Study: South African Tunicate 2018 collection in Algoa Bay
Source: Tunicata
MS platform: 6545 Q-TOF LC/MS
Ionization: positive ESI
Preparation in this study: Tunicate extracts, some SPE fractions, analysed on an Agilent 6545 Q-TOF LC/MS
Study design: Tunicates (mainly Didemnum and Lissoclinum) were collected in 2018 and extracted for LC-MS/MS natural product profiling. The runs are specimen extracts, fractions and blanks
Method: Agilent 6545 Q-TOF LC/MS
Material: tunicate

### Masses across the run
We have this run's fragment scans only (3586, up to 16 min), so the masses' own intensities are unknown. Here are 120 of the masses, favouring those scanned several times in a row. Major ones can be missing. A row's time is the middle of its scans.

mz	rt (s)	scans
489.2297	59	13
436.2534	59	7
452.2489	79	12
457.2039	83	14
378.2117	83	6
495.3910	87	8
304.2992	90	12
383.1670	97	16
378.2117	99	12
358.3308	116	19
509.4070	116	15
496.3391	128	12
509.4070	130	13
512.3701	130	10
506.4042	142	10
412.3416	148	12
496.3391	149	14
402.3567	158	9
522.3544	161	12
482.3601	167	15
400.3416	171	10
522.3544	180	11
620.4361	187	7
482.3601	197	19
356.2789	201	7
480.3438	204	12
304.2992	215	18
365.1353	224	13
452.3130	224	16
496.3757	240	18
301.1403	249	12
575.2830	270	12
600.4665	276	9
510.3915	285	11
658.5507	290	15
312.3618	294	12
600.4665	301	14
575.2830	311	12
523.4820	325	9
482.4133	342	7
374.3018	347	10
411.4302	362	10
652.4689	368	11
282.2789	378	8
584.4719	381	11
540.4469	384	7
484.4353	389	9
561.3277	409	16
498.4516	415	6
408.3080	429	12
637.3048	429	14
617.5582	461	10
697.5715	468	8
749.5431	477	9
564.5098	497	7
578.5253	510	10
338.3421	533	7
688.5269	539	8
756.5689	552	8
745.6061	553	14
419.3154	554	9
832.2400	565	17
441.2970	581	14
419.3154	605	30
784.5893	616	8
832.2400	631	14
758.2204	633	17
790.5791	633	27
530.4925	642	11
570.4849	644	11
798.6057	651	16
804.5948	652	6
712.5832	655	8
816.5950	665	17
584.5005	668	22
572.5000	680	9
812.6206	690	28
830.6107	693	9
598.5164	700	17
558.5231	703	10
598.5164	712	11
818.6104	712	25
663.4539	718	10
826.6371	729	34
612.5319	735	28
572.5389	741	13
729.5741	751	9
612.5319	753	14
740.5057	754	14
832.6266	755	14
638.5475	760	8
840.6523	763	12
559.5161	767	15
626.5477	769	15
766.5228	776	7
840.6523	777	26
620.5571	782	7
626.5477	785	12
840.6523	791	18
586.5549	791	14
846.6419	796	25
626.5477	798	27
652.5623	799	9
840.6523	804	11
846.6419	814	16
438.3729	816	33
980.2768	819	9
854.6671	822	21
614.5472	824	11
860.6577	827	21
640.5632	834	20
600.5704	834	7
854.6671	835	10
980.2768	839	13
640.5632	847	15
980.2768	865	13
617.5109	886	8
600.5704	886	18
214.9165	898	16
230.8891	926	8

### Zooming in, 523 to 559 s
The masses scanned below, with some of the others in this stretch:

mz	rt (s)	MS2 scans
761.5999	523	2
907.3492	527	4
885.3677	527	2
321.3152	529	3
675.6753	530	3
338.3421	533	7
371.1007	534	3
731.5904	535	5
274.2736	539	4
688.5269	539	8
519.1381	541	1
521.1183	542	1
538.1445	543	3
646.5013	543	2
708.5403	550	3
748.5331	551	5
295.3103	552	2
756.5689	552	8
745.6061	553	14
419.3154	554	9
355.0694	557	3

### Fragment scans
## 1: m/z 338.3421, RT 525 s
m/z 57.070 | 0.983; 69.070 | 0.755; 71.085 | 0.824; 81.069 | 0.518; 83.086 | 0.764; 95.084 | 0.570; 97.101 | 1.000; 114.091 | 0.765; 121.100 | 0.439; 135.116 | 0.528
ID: Ion formula C22H44NO+; adduct and structure open. Likely class: Carboximidic acids and derivatives.
Peak assignments:
  135.116 C10H15+
  121.100 C9H13+
  114.091 C6H12NO+
  97.101 C7H13+
  83.086 C6H11+
  81.069 C6H9+
  71.085 C5H11+
  69.070 C5H9+
  57.070 C4H9+

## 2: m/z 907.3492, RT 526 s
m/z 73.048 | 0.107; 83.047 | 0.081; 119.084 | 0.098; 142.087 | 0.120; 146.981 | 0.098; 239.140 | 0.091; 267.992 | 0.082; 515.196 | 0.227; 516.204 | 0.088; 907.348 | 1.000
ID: Tentatively CC(C)(c1ccccc1)c1ccc(OP2(=O)OCC3(CO2)COP(=O)(Oc2ccc(C(C)(C)c4ccccc4)cc2C(C)(C)c2ccccc2)OC3)c(C(C)(C)c2ccccc2)c1 (C53H58O8P2, [M+Na]+). Another ion of the same compound would help confirm this.
Peak assignments:
  907.348 precursor
  146.981 C2H5NaO4P+
  83.047 C3H8NaO+

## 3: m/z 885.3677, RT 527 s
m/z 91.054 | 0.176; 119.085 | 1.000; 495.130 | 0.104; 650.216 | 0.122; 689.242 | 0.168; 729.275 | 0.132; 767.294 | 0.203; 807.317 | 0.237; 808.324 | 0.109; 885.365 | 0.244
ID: Appears at about the same time as scan 2, and together they fit one molecule, C53H58O8P2, as [M+Na]+ there and [M+H]+ here. Tentatively CC(C)(c1ccccc1)c1ccc(OP2(=O)OCC3(CO2)COP(=O)(Oc2ccc(C(C)(C)c4ccccc4)cc2C(C)(C)c2ccccc2)OC3)c(C(C)(C)c2ccccc2)c1 (C53H58O8P2, [M+H]+).
Chance of each structure for C53H58O8P2 [M+H]+:
  CC(C)(c1ccccc1)c1ccc(OP2(=O)OCC3(CO2)COP(=O)(Oc2ccc(C(C)(C)c4ccccc4)cc2C(C)(C)c2ccccc2)OC3)c(C(C)(C)c2ccccc2)c1: 63%
  not listed: 37%
Peak assignments:
  885.365 precursor
  808.324 C47H54O8P2+•
  807.317 C47H53O8P2+
  767.294 C51H44O5P+
  729.275 C41H47O8P2+
  119.085 C9H11+
  91.054 C7H7+

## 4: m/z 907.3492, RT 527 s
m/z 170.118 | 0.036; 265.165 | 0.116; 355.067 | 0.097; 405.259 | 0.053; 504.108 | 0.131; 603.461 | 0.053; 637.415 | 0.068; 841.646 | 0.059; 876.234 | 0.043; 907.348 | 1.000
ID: Tentative composition C53H58NaO8P2+. Another ion of the same compound would help confirm this.

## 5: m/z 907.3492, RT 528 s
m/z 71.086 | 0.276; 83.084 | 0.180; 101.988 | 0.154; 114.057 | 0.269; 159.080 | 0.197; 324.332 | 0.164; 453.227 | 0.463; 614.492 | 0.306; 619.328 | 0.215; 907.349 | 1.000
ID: Tentative composition C53H58NaO8P2+. Another ion of the same compound would help confirm this.

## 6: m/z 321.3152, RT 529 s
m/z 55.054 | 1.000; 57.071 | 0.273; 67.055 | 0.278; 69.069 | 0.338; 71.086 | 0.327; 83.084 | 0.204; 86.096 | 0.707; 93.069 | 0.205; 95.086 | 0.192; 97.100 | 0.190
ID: Small ions: 95.086 C7H11+, 86.096 C5H12N+, 71.086 C5H11+, 69.069 C5H9+, 57.071 C4H9+, 55.054 C4H7+. No formula scored well. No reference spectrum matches.

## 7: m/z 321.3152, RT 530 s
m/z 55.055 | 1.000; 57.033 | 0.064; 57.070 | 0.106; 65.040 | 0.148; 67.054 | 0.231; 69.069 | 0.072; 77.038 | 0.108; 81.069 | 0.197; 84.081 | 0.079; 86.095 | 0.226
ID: Small ions: 84.081 C5H10N+, 77.038 C6H5+, 69.069 C5H9+, 67.054 C5H7+, 57.070 C4H9+, 57.033 C3H5O+, 55.055 C4H7+. No formula scored well. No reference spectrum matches.

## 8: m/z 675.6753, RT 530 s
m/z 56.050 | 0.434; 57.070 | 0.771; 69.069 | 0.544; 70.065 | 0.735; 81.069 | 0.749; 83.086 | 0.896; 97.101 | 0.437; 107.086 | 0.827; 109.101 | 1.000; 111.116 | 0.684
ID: C44H87N2O2+; most likely C22H43NO as [2M+H]+. No structure assigned. Another ion of the same compound would help confirm this.
Peak assignments:
  109.101 C8H13+
  107.086 C8H11+
  97.101 C7H13+
  83.086 C6H11+
  81.069 C6H9+
  70.065 C4H8N+
  69.069 C5H9+
  57.070 C4H9+
  56.050 C3H6N+

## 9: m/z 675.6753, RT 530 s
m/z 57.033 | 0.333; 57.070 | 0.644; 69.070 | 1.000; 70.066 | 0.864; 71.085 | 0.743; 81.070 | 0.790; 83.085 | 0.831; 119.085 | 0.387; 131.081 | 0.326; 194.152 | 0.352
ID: Probably FA 22:1 amide, C22H43NO, as [2M+H]+. Another ion of the same compound would help confirm this.
Peak assignments:
  131.081 C5H11N2O2+
  119.085 C9H11+
  83.085 C6H11+
  81.070 C6H9+
  71.085 C5H11+
  70.066 C4H8N+
  69.070 C5H9+
  57.070 C4H9+
  57.033 C3H5O+

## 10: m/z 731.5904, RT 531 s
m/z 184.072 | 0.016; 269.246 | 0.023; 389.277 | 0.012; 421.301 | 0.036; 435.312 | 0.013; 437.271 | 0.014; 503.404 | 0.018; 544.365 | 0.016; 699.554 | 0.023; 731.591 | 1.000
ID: No formula scored well. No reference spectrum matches.

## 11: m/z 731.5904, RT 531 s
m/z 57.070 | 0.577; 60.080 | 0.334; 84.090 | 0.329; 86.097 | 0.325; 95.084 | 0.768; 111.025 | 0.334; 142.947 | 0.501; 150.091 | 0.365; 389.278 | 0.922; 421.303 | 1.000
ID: Small ions: 86.097 C5H12N+, 57.070 C4H9+. No formula scored well. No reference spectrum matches.

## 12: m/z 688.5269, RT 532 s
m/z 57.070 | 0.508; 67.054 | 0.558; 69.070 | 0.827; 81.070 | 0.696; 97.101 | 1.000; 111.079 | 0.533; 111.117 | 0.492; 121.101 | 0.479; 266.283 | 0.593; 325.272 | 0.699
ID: C38H75NO7P+; most likely C38H74NO7P as [M+H]+. No structure assigned. A better scan would help confirm this.
Peak assignments:
  325.272 C20H37O3+
  266.283 C18H36N+
  121.101 C9H13+
  111.117 C8H15+
  97.101 C7H13+
  81.070 C6H9+
  69.070 C5H9+
  67.054 C5H7+
  57.070 C4H9+

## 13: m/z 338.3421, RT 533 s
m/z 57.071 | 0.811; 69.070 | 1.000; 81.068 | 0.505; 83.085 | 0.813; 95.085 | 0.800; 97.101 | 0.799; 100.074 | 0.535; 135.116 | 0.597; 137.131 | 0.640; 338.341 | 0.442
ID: Elutes with scan 9, and the two masses fit one molecule, C22H43NO, as [2M+H]+ there and [M+H]+ here. So this ion is probably C22H44NO+.
Chance of each structure for C22H43NO [M+H]+:
  N-cyclohexylhexadecanamide, CCCCCCCCCCCCCCCC(=O)NC1CCCCC1: 45%
  not listed: 55%
Peak assignments:
  338.341 precursor
  135.116 C10H15+
  97.101 C7H13+
  95.085 C7H11+
  83.085 C6H11+
  69.070 C5H9+

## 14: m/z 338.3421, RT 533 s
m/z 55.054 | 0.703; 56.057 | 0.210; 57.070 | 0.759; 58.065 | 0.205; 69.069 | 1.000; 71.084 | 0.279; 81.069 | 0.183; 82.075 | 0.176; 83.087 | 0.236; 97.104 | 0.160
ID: Elutes with scan 9, and the two masses fit one molecule, C22H43NO, as [2M+H]+ there and [M+H]+ here. That would make the ion C22H44NO+.
Peak assignments:
  69.069 C5H9+
  58.065 C3H8N+
  57.070 C4H9+
  55.054 C4H7+

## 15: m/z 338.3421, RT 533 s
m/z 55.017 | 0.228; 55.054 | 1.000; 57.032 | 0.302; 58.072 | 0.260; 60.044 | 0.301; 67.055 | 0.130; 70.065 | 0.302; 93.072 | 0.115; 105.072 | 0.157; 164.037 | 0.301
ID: Comes out with scan 9, and together they fit one molecule, C22H43NO, as [2M+H]+ there and [M+H]+ here. The ion is then C22H44NO+.
Peak assignments:
  70.065 C4H8N+
  67.055 C5H7+
  60.044 C2H6NO+
  55.054 C4H7+

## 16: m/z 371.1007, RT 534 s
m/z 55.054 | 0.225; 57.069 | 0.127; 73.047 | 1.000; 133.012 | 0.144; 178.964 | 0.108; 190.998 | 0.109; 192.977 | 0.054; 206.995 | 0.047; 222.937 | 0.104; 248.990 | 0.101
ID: Reads as siloxane background ion.

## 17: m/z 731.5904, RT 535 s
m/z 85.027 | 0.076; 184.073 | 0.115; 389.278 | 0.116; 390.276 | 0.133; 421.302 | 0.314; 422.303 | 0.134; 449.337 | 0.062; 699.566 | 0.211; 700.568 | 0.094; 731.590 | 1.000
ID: Precursor loses CH4O to 699.566. No formula scored well. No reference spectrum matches.

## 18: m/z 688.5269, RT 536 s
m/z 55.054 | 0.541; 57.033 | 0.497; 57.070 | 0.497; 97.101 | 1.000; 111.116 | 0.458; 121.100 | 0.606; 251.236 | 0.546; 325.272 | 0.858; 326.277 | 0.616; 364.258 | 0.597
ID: Tentative composition C38H75NO7P+. Likely class: Glycerophospholipids.
Peak assignments:
  325.272 C20H37O3+
  251.236 C17H31O+
  97.101 C7H13+
  57.070 C4H9+
  57.033 C3H5O+
  55.054 C4H7+

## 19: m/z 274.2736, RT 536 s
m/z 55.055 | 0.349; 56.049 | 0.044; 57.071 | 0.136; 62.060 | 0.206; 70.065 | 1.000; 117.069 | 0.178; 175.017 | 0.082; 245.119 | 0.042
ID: Tentatively Lauryldiethanolamine, CCCCCCCCCCCCN(CCO)CCO or a related isomer (C16H35NO2, [M+H]+). Likely class: Fatty Acyls.
Peak assignments:
  70.065 C4H8N+
  62.060 C2H8NO+
  56.049 C3H6N+
  55.055 C4H7+

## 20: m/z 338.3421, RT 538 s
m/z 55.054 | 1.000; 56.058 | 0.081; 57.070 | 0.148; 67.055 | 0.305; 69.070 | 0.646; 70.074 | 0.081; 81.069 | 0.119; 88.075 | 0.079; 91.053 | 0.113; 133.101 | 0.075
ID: Elutes with scan 9, and the two masses fit one molecule, C22H43NO, as [2M+H]+ there and [M+H]+ here. The ion is then C22H44NO+.
Peak assignments:
  133.101 C10H13+
  88.075 C4H10NO+
  69.070 C5H9+
  67.055 C5H7+
  57.070 C4H9+
  55.054 C4H7+

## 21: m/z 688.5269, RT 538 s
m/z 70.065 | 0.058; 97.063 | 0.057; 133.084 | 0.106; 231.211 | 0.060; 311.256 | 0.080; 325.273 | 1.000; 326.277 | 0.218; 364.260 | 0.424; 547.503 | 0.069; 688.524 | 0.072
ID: Tentative composition C38H75NO7P+.
Peak assignments:
  688.524 precursor
  364.260 C18H39NO4P+
  325.273 C20H37O3+
  311.256 C19H35O3+
  231.211 C17H27+
  70.065 C4H8N+

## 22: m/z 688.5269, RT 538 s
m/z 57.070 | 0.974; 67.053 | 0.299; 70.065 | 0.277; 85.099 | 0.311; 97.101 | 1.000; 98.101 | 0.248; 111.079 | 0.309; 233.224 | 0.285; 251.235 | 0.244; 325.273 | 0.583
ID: Tentative composition C38H75NO7P+.
Peak assignments:
  325.273 C20H37O3+
  97.101 C7H13+
  70.065 C4H8N+
  57.070 C4H9+

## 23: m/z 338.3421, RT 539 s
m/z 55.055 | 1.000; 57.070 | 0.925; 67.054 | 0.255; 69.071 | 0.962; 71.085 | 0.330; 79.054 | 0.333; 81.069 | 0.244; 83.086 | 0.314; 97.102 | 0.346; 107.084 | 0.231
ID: Elutes with scan 9, and the two masses fit one molecule, C22H43NO, as [2M+H]+ there and [M+H]+ here. So this ion is probably C22H44NO+.
Peak assignments:
  83.086 C6H11+
  81.069 C6H9+
  79.054 C6H7+
  71.085 C5H11+
  69.071 C5H9+
  67.054 C5H7+
  57.070 C4H9+
  55.055 C4H7+

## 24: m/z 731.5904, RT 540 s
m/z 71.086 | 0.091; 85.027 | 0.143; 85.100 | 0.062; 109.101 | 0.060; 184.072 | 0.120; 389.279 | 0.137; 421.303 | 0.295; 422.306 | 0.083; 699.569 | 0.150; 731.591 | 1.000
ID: Small ions: 109.101 C8H13+, 85.100 C6H13+, 85.027 C4H5O2+, 71.086 C5H11+. No formula scored well. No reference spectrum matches.

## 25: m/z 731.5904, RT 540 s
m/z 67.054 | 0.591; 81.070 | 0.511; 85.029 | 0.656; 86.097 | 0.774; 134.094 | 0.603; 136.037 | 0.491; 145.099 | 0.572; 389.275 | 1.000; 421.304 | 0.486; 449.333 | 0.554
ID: Small ions: 86.097 C5H12N+, 85.029 C4H5O2+, 81.070 C6H9+, 67.054 C5H7+. No formula scored well. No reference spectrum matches.

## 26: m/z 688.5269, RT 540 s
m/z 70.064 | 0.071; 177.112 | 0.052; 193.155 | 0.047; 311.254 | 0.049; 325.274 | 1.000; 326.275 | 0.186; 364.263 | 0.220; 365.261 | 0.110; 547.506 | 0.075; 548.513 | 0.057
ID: Tentative composition C38H75NO7P+.
Peak assignments:
  547.506 C36H67O3+
  325.274 C20H37O3+
  70.064 C4H8N+

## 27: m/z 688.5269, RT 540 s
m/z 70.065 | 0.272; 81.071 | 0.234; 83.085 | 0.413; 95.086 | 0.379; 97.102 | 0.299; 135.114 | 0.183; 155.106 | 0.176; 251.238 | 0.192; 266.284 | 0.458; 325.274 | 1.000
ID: Ion formula C38H75NO7P+; adduct and structure open. Likely class: Glycerophospholipids.
Peak assignments:
  325.274 C20H37O3+
  266.284 C18H36N+
  251.238 C17H31O+
  97.102 C7H13+
  95.086 C7H11+
  83.085 C6H11+
  81.071 C6H9+
  70.065 C4H8N+

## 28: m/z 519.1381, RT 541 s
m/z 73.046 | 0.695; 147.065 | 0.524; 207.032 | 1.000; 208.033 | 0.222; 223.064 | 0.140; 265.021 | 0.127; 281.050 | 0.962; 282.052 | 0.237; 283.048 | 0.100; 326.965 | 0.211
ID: Reads as siloxane background ion.

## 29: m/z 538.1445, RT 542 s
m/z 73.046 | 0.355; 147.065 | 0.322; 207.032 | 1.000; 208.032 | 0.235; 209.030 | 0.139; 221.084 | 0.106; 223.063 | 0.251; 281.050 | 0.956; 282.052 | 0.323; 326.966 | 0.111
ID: Reads as siloxane background ion.

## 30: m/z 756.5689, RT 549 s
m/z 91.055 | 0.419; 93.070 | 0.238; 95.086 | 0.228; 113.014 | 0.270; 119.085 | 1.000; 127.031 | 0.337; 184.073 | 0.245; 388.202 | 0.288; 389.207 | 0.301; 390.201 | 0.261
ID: Small ions: 119.085 C9H11+, 95.086 C7H11+, 93.070 C7H9+, 91.055 C7H7+. No formula scored well. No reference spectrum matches.

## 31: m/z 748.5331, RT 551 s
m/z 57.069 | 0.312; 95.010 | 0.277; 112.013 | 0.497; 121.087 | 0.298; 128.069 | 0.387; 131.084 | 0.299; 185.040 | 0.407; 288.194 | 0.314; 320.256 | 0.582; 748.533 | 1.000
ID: Probably HexCer 35:3;O3, C41H75NO9, as [M+Na]+. A better scan would help confirm this.
Peak assignments:
  748.533 precursor
  320.256 C18H35NNaO2+
  95.010 C3H4NaO2+
  57.069 C4H9+

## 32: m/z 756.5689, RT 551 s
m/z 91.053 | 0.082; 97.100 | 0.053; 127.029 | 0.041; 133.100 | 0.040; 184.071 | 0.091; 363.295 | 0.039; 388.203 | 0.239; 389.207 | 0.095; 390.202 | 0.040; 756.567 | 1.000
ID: Small ions: 91.053 C7H7+. No formula scored well. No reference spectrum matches.

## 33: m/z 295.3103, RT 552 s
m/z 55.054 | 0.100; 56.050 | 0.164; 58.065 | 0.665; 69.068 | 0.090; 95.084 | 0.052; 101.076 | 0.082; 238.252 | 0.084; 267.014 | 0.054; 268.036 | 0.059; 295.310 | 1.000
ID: C19H39N2+; most likely C19H38N2 as [M+H]+. No structure assigned.
Peak assignments:
  295.310 precursor
  238.252 C16H32N+
  58.065 C3H8N+
  56.050 C3H6N+
  55.054 C4H7+

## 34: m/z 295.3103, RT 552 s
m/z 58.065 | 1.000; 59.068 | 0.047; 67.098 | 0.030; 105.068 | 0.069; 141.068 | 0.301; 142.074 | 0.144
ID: Tentative composition C19H39N2+.
Chance of each structure for C19H40N2O [M+H-H2O]+:
  N-(3-aminopropyl)hexadecanamide, CCCCCCCCCCCCCCCC(=O)NCCCN: 12%
  not listed: 88%
Peak assignments:
  58.065 C3H8N+

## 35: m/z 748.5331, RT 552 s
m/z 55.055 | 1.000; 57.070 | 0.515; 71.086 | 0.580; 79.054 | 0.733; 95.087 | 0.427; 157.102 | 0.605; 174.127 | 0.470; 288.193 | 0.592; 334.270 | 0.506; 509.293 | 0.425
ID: Tentatively the lipid HexCer 35:3;O3 (C41H75NO9, [M+Na]+). A better scan would help confirm this.
Peak assignments:
  509.293 C25H44NNaO8+•
  334.270 C19H37NNaO2+
  288.193 C16H27NNaO2+
  174.127 C12H16N+
  79.054 C6H7+
  71.086 C5H11+
  57.070 C4H9+
  55.055 C4H7+

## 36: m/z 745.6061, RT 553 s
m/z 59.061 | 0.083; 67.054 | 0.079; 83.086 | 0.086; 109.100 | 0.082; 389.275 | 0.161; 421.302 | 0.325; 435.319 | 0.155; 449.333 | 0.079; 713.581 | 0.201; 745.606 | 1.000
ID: Precursor loses CH4O to 713.581. Small ions: 83.086 C6H11+, 67.054 C5H7+, 59.061 C2H7N2+. No formula scored well. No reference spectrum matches.

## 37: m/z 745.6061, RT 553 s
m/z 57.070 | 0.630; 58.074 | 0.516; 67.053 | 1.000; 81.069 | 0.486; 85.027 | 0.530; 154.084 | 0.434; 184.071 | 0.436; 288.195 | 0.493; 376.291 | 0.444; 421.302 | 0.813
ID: Small ions: 81.069 C6H9+, 67.053 C5H7+, 57.070 C4H9+. No formula scored well. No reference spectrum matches.

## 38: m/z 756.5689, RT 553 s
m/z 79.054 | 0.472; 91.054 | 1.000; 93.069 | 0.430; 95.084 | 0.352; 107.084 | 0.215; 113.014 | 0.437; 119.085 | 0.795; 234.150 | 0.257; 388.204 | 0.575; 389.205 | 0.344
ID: Small ions: 119.085 C9H11+, 93.069 C7H9+, 91.054 C7H7+, 79.054 C6H7+. No formula scored well. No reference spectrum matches.

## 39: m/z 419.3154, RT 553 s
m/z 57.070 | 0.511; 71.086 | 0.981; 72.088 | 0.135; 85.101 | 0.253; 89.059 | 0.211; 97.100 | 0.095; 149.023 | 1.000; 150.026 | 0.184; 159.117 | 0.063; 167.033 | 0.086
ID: Candidate ion formulas, none certain: C26H43O4+ 0.83. Under C26H43O4+: fragment formulas: 167.033 C8H7O4+, 159.117 C12H15+, 149.023 C8H5O3+, 97.100 C7H13+, 85.101 C6H13+, 71.086 C5H11+, 57.070 C4H9+. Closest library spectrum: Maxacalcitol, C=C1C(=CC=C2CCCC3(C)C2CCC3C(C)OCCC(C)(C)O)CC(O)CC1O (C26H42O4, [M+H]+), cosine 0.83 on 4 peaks; too weak to name it. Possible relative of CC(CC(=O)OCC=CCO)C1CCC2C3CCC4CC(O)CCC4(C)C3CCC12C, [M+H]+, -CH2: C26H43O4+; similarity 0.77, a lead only.

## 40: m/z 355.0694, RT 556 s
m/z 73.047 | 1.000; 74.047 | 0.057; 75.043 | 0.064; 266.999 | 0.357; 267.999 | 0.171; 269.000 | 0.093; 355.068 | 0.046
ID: Reads as siloxane background ion.

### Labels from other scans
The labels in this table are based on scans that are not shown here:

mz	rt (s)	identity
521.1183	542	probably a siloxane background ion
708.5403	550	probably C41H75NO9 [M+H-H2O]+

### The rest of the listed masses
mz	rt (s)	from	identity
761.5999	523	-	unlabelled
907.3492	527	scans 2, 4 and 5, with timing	probably [M+Na]+ of the molecule that gives 885.3677 (C53H58O8P2), usually a lab contaminant
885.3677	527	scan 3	tentatively CC(C)(c1ccccc1)c1ccc(OP2(=O)OCC3(CO2)COP(=O)(Oc2ccc(C(C)(C)c4ccccc4)cc2C(C)(C)c2ccccc2)OC3)c(C(C)(C)c2ccccc2)c1, C53H58O8P2 [M+H]+, usually a lab contaminant
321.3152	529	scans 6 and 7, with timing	probably [M+H-NH3]+ of the molecule that gives 675.6753 (likely FA 22:1 amide), usually a lab contaminant
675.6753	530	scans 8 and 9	likely FA 22:1 amide, C22H43NO [2M+H]+, usually a lab contaminant
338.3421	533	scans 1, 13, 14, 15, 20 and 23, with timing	probably [M+H]+ of the molecule that gives 675.6753 (likely FA 22:1 amide), usually a lab contaminant
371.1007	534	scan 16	probably a siloxane background ion
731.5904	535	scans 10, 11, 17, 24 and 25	unlabelled
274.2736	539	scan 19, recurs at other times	tentatively Lauryldiethanolamine or an isomer, C16H35NO2 [M+H]+, usually a lab contaminant (perhaps background, or a peak's tail)
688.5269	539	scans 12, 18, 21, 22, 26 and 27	probably C38H74NO7P [M+H]+
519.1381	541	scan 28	probably a siloxane background ion
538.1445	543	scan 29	probably a siloxane background ion
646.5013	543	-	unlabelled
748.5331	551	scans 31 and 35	likely HexCer 35:3;O3, C41H75NO9 [M+Na]+
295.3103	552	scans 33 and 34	probably C19H38N2 [M+H]+
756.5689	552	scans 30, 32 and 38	unlabelled
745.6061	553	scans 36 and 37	unlabelled
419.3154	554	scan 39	unlabelled
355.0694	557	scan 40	probably a siloxane background ion

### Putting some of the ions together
- At 527 s, 2 masses probably come from one molecule, tentatively CC(C)(c1ccccc1)c1ccc(OP2(=O)OCC3(CO2)COP(=O)(Oc2ccc(C(C)(C)c4ccccc4)cc2C(C)(C)c2ccccc2)OC3)c(C(C)(C)c2ccccc2)c1 (C53H58O8P2), usually a lab contaminant: 885.3677 [M+H]+ and 907.3492 [M+Na]+.
- At 530 s, 3 masses probably come from one molecule, likely FA 22:1 amide (C22H43NO), usually a lab contaminant: 675.6753 [2M+H]+, 338.3421 [M+H]+ and 321.3152 [M+H-NH3]+.